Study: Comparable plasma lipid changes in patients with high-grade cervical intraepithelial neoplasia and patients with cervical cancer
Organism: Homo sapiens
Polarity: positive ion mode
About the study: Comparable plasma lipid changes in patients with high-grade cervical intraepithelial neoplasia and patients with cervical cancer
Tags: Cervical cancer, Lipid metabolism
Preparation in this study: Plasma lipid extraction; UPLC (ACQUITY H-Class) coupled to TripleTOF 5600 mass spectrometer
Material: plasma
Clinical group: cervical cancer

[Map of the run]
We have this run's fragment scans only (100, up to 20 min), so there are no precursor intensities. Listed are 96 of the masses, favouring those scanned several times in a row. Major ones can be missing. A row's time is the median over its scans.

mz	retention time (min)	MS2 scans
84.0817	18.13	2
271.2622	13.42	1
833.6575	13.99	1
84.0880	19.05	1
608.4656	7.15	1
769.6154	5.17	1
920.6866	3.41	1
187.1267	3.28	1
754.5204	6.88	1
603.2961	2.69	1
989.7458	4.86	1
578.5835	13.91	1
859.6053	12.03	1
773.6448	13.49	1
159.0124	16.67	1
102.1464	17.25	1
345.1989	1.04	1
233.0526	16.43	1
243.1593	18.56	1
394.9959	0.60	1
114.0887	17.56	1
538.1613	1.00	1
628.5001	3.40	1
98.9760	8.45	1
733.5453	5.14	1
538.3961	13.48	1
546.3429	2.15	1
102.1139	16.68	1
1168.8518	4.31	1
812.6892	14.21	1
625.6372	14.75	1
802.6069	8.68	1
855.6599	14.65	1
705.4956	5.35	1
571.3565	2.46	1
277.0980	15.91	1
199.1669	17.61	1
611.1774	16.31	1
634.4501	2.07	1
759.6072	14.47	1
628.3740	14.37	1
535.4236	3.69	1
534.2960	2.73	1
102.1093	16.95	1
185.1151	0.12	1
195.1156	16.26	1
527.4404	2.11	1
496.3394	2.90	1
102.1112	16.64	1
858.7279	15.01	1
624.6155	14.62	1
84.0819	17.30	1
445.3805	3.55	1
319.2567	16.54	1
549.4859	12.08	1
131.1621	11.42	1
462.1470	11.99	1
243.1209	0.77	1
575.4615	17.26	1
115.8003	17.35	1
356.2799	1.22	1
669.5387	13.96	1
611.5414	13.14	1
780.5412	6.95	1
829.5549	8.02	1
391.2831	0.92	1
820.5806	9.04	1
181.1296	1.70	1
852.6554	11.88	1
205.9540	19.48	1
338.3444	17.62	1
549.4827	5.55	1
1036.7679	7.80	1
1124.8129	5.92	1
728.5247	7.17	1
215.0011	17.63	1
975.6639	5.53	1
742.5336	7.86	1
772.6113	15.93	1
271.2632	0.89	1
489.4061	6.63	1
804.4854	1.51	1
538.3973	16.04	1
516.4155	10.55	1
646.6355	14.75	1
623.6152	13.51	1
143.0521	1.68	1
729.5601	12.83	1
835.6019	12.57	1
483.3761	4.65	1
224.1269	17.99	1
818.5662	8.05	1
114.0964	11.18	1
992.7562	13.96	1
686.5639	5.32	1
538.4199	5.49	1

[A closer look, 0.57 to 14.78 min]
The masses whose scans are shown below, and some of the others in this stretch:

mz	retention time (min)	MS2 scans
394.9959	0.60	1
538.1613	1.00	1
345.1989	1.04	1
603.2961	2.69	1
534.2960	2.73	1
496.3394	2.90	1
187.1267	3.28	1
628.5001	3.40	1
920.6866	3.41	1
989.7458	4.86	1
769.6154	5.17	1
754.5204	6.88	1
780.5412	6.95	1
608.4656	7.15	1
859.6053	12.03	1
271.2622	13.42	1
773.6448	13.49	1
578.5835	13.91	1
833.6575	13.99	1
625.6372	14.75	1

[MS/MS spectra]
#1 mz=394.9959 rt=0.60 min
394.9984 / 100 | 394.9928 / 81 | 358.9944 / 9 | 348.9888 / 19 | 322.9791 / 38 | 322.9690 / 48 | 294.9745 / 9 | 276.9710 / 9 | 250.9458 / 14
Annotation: Reads as inorganic or metal-containing ion.

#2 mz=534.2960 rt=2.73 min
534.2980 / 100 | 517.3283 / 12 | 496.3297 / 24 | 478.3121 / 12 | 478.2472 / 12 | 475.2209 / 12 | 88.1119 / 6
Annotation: Tentative composition C24H50KNO7P+. Another ion of the same compound would help confirm this.

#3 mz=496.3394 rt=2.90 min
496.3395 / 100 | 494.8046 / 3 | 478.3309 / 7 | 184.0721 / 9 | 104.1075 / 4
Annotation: Tentative composition C24H51NO7P+. Likely class: Glycerophospholipids.
Assigned peaks: 104.1075 C5H14NO+ | 184.0721 C5H15NO4P+ | 478.3309 C24H49NO6P+ (H2O lost) | 496.3395 precursor

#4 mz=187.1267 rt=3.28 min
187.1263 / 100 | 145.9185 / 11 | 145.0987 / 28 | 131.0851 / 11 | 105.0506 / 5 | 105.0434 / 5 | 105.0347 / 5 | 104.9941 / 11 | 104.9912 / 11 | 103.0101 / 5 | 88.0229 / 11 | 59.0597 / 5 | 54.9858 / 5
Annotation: Tentative composition C9H19N2S+. The call may need more than this one scan.

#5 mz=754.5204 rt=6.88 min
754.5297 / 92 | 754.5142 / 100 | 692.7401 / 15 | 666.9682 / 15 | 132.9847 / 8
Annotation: Tentative composition C42H75NO8P+. The selected precursor is its M+2 isotope peak.

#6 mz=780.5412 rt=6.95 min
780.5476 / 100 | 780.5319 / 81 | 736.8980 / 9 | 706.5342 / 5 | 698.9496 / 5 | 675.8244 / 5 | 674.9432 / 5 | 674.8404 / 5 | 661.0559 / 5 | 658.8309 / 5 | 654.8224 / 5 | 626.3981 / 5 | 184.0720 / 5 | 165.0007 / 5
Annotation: Tentative composition C44H77NO8P+. The selected precursor is its M+2 isotope peak.

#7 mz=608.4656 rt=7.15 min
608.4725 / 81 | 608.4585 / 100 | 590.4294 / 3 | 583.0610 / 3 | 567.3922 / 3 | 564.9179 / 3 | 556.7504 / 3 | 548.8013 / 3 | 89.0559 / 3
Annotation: Tentative composition C32H67NO7P+. A better scan would help confirm this.

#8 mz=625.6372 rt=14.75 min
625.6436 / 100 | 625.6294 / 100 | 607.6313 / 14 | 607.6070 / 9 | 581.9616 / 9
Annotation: Reads as inorganic or metal-containing ion.

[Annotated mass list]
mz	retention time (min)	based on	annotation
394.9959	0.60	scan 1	probably an inorganic or metal-containing ion
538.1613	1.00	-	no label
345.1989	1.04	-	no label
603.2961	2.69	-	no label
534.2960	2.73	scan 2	tentatively C24H50KNO7P+
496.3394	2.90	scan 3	tentatively C24H51NO7P+
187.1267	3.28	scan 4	tentatively C9H19N2S+
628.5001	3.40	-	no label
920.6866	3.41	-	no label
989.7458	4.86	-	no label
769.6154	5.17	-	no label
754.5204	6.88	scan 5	perhaps an isotope peak of C42H75NO8P+
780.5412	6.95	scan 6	perhaps an isotope peak of C44H77NO8P+
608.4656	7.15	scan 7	tentatively C32H67NO7P+
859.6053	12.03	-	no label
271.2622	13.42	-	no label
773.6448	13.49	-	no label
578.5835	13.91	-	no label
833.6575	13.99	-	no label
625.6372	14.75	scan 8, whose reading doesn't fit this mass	no label